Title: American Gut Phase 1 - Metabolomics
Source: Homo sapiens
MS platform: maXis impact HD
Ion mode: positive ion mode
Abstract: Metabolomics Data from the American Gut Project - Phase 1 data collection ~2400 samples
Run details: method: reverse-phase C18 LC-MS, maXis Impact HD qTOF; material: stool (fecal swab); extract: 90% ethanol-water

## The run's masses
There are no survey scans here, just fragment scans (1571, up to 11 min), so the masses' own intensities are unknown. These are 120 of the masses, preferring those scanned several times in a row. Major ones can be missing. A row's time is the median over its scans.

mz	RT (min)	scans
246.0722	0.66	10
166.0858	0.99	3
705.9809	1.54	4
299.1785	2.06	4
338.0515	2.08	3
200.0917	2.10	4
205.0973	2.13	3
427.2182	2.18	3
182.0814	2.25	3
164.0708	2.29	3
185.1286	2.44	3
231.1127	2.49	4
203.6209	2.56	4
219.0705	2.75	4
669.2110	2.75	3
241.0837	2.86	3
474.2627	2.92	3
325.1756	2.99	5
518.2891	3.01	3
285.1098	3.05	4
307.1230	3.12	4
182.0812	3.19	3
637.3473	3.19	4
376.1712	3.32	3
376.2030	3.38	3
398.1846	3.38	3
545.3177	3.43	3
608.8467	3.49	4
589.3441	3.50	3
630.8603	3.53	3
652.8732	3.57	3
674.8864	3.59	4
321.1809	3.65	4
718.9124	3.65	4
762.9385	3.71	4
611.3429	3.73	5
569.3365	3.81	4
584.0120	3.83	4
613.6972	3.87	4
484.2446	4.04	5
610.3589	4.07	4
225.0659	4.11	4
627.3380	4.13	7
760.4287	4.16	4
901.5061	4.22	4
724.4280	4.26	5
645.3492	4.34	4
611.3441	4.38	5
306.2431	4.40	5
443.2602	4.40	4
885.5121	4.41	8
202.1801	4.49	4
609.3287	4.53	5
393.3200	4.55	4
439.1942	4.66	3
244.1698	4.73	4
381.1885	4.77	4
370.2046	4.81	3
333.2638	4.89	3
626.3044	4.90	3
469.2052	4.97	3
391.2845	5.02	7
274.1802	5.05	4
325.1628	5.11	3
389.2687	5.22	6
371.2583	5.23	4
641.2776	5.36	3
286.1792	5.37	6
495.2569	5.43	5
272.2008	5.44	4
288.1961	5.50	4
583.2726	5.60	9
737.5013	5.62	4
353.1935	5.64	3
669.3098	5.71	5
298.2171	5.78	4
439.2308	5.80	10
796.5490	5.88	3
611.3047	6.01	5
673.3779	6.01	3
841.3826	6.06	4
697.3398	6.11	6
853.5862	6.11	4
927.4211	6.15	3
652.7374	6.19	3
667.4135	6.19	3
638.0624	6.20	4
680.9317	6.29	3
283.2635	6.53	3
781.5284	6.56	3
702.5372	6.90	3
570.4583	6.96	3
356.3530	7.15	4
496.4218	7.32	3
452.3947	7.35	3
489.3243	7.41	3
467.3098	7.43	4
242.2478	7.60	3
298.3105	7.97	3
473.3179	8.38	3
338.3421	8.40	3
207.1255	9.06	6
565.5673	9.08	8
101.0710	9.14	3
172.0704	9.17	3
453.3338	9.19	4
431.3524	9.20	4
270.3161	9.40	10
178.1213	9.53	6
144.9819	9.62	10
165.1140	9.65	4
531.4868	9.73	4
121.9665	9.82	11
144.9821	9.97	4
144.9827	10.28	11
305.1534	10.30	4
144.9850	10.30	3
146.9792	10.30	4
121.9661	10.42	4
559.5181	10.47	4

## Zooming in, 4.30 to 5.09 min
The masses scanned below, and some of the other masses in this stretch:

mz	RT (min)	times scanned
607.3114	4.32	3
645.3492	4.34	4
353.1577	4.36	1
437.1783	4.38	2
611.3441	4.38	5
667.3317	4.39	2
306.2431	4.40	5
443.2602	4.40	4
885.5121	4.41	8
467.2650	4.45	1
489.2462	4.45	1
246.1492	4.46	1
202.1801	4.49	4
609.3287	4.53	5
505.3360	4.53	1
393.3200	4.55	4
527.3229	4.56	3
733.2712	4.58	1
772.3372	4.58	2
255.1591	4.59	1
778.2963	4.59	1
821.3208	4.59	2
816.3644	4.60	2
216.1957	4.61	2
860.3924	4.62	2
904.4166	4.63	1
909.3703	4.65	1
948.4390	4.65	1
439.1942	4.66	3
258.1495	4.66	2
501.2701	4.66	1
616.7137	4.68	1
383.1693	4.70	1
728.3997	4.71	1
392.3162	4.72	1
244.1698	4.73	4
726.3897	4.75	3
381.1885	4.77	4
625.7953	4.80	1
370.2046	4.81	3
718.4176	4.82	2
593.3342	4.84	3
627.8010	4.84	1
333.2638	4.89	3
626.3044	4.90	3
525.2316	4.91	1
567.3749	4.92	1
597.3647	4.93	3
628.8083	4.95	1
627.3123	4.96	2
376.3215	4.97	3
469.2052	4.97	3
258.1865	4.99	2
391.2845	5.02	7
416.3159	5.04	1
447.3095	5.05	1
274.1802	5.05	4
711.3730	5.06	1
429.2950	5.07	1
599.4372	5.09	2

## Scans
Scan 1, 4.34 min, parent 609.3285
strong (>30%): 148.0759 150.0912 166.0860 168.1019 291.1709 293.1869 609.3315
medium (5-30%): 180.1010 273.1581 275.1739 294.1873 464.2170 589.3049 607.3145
Ion C33H45N4O7+, likely [M+H]+ of C33H44N4O7; structure open.
Annotated peaks: 148.0759 C9H10NO+; 150.0912 C9H12NO+; 166.0860 C9H12NO2+; 168.1019 C9H14NO2+; 180.1010 C10H14NO2+; 273.1581 C16H21N2O2+; 275.1739 C16H23N2O2+; 291.1709 C16H23N2O3+; 293.1869 C16H25N2O3+; 464.2170 C26H30N3O5+; 609.3315 C33H45N4O7+ (precursor)

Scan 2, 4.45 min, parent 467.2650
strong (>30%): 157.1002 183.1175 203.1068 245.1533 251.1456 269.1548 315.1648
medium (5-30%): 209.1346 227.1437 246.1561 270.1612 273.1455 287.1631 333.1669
Ion C25H39O8+, likely [M+H]+ of C25H38O8; structure open.

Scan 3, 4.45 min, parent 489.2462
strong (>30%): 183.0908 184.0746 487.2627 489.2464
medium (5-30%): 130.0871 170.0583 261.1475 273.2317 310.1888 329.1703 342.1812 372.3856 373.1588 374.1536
Comes out with scan 2, and the two masses fit one molecule, C25H38O8, as [M+H]+ there and [M+Na]+ here. Without that clue: No formula scored well. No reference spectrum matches.

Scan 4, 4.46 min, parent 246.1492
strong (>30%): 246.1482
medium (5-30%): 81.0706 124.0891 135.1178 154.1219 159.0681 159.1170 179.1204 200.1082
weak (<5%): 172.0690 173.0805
The ion is C15H20NO2+. A better scan would help confirm this.

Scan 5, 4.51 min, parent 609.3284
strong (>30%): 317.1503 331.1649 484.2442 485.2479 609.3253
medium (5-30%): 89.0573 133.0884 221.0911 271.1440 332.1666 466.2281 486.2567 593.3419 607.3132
Ion C33H45N4O7+, likely [M+H]+ of C33H44N4O7; structure open. A better scan would help confirm this.
Annotated peaks: 221.0911 C11H13N2O3+; 271.1440 C16H19N2O2+; 317.1503 C17H21N2O4+; 331.1649 C18H23N2O4+; 484.2442 C26H34N3O6+; 486.2567 C26H36N3O6+; 609.3253 C33H45N4O7+ (precursor)

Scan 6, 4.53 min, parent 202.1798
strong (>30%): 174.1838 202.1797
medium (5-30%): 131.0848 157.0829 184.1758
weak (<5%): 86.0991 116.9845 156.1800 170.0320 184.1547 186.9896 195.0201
Tentative composition C11H24NO2+.

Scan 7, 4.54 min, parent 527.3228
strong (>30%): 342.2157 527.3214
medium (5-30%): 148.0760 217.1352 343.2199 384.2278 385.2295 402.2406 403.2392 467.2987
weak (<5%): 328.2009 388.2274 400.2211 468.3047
Tentative composition C29H43N4O5+.
Annotated peaks: 148.0760 C9H10NO+; 328.2009 C19H26N3O2+; 342.2157 C20H28N3O2+; 384.2278 C22H30N3O3+; 388.2274 C26H30NO2+; 400.2211 C22H30N3O4+; 402.2406 C27H32NO2+; 403.2392 C26H31N2O2+; 467.2987 C27H39N4O3+

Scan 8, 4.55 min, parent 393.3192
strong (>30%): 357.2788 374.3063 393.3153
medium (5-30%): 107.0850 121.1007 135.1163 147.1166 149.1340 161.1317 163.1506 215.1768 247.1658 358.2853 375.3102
Small ions: 161.1317 C12H17+, 147.1166 C11H15+, 135.1163 C10H15+, 121.1007 C9H13+, 107.0850 C8H11+. No formula scored well. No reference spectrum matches.

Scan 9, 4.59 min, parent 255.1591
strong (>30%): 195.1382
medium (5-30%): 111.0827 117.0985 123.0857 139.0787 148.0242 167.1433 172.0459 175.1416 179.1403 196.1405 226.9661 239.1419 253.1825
Tentative composition C14H23O4+.
Annotated peaks: 167.1433 C11H19O+; 195.1382 C12H19O2+

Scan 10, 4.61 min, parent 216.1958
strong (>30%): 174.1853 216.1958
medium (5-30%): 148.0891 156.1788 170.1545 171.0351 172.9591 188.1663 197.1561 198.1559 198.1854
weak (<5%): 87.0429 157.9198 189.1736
Ion C12H26NO2+, likely [M+H]+ of C12H25NO2; structure open. A better scan would help confirm this.
Ranked candidates for C12H25NO2 [M+H]+: CC(=O)NCCCCCCCCCCO (in silico): 0.13; CCCCCCCCN(CCO)C(C)=O (in silico): 0.05; none of these: 0.82
Annotated peaks: 170.1545 C10H20NO+; 174.1853 C10H24NO+; 198.1854 C12H24NO+; 216.1958 C12H26NO2+ (precursor)

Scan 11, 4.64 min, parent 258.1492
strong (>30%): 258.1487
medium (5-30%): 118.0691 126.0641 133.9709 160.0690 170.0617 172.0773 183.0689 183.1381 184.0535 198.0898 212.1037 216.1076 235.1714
Tentative composition C16H20NO2+.

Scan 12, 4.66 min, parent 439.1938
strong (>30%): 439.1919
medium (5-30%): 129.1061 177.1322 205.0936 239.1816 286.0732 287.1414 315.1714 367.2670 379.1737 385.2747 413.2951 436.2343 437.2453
Tentative composition C20H32NaO9+. A better scan would help confirm this.

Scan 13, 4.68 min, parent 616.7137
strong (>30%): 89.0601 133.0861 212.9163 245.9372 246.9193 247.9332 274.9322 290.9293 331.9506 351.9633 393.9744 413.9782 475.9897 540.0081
Likely inorganic or metal-containing ion.

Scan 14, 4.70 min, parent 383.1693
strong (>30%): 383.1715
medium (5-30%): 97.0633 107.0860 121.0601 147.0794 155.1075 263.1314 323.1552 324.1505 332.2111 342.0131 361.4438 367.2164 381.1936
Small ions: 107.0860 C8H11+. No formula scored well. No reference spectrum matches.

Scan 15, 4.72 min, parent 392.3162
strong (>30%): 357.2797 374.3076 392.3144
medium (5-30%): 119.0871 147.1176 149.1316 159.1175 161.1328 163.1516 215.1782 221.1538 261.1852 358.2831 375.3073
The ion is C24H42NO3+.

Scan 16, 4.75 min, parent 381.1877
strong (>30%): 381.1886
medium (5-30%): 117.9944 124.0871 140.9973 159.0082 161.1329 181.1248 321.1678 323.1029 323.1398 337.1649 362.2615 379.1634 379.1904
Tentative composition C18H30NaO7+.

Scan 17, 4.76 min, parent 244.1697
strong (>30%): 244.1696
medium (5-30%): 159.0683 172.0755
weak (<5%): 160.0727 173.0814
HHQ, CCCCCCCc1cc(=O)c2ccccc2[nH]1; C16H21NO, [M+H]+. No standard was run.
Ranked candidates for C16H21NO [M+H]+: HHQ, CCCCCCCc1cc(=O)c2ccccc2[nH]1: 1.00; none of these: 0.00
Annotated peaks: 159.0683 C10H9NO+•; 172.0755 C11H10NO+; 244.1696 C16H22NO+ (precursor)

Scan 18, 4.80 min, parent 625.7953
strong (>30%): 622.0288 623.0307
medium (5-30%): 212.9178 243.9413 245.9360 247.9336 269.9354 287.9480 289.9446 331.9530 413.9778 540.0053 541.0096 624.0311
Likely inorganic or metal-containing ion.

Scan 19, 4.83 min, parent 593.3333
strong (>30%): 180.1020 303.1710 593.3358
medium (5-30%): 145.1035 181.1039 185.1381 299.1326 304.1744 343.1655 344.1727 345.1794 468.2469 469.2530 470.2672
Ion C33H45N4O6+, likely [M+H]+ of C33H44N4O6; structure open.
Ranked candidates for C33H44N4O6 [M+H]+: Urobilinogen, CCC1=C(C)C(Cc2[nH]c(Cc3[nH]c(CC4NC(=O)C(C)=C4CC)c(C)c3CCC(=O)O)c(CCC(=O)O)c2C)NC1=O: 0.47; CCC1=C(C)C(Cc2[nH]c(Cc3[nH]c(CC4NC(=O)C(CC)=C4C)c(C)c3CCC(=O)O)c(CCC(=O)O)c2C)NC1=O: 0.14; none of these: 0.39
Annotated peaks: 180.1020 C10H14NO2+; 299.1326 C12H19N4O5+; 303.1710 C17H23N2O3+; 343.1655 C19H23N2O4+; 344.1727 C19H24N2O4+•; 345.1794 C19H25N2O4+; 468.2469 C26H34N3O5+; 470.2672 C31H36NO3+; 593.3358 C33H45N4O6+ (precursor)

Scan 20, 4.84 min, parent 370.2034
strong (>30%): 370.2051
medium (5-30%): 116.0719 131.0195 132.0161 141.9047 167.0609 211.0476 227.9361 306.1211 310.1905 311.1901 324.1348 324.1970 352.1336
Tentative composition C19H32NO4S+. A better scan would help confirm this.

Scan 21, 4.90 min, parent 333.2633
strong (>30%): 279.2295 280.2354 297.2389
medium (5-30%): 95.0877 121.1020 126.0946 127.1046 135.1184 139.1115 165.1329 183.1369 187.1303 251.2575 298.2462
Tentative composition C18H37O5+.

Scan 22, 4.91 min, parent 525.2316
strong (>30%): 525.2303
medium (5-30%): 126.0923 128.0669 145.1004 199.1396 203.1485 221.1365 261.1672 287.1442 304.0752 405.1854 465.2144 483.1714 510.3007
The ion is C24H38NaO11+. A better scan would help confirm this.

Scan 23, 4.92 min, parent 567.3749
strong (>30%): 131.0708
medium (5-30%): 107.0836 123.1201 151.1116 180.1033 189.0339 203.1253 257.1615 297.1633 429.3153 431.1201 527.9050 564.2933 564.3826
Small ions: 151.1116 C10H15O+, 131.0708 C6H11O3+. No formula scored well. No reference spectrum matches.

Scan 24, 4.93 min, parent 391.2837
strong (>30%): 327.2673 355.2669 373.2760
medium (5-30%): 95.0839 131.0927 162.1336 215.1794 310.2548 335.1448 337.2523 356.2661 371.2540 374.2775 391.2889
The ion is C24H39O4+.

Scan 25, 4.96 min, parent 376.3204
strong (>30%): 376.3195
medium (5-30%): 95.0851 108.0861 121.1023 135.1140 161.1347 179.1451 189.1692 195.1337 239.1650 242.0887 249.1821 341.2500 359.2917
Tentative composition C24H42NO2+.

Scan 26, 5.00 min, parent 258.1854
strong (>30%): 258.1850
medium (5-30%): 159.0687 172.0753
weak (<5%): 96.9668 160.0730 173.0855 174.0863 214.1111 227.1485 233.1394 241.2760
The ion is C17H24NO+. A better scan would help confirm this.

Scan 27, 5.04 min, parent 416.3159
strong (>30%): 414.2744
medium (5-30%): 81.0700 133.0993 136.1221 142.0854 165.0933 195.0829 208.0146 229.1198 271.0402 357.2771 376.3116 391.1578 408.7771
Tentative composition C26H42NO3+. Some main peaks are unassigned, so the spectrum may be mixed.

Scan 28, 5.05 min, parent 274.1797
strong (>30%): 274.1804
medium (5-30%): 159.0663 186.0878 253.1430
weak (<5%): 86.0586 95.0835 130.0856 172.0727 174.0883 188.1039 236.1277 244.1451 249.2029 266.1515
Ion C17H24NO2+, likely [M+H]+ of C17H23NO2; structure open.

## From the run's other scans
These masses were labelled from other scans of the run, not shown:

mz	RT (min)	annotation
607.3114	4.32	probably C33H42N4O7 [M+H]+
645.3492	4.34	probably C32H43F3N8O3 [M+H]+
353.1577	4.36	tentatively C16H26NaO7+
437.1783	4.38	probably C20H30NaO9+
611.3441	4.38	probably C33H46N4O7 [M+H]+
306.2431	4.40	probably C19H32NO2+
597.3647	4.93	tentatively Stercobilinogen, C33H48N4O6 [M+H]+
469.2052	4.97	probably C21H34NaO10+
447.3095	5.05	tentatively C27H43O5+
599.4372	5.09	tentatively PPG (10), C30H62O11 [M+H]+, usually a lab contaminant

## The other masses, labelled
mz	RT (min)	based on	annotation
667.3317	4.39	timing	probably [M+Na]+ of the molecule that gives 645.3492 (C32H43F3N8O3)
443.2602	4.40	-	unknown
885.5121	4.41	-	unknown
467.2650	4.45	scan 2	probably C25H38O8 [M+H]+
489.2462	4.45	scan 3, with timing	probably [M+Na]+ of the molecule that gives 467.2650 (C25H38O8)
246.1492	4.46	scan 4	probably C15H20NO2+
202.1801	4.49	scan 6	tentatively C11H24NO2+
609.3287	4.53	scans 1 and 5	probably C33H44N4O7 [M+H]+
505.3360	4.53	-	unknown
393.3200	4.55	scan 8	unknown
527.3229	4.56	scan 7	tentatively C29H43N4O5+
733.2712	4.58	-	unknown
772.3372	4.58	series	likely an ethoxylated polymer, in a series with steps of C2H4O
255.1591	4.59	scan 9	tentatively C14H23O4+
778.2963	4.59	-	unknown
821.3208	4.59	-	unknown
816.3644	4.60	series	likely an ethoxylated polymer, in a series with steps of C2H4O
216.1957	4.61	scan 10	probably C12H25NO2 [M+H]+
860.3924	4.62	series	likely an ethoxylated polymer, in a series with steps of C2H4O
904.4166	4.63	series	likely an ethoxylated polymer, in a series with steps of C2H4O
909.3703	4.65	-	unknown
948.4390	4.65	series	likely an ethoxylated polymer, in a series with steps of C2H4O
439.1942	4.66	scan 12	tentatively C20H32NaO9+
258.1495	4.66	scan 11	tentatively C16H20NO2+
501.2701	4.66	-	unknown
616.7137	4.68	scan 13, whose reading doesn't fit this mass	unknown
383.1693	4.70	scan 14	unknown
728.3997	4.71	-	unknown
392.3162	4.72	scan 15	probably C24H42NO3+
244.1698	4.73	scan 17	HHQ, C16H21NO [M+H]+
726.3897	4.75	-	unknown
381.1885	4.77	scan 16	tentatively C18H30NaO7+
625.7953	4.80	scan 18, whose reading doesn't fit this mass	unknown
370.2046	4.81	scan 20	tentatively C19H32NO4S+
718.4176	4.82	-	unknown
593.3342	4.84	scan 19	probably C33H44N4O6 [M+H]+
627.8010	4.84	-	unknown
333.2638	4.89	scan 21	tentatively C18H37O5+
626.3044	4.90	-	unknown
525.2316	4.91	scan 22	probably C24H38NaO11+
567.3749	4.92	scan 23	unknown
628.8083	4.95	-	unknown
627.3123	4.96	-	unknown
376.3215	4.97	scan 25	tentatively C24H42NO2+
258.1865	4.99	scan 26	probably C17H24NO+
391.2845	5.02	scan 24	probably C24H39O4+
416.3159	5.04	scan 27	tentatively C26H42NO3+ (the spectrum may be mixed)
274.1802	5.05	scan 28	probably C17H23NO2 [M+H]+
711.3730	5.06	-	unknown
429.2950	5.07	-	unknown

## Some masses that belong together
- At 4.34 min, 2 masses probably come from one molecule, C32H43F3N8O3: 645.3492 [M+H]+ and 667.3317 [M+Na]+.
- At 4.45 min, 2 masses probably come from one molecule, C25H38O8: 467.2650 [M+H]+ and 489.2462 [M+Na]+.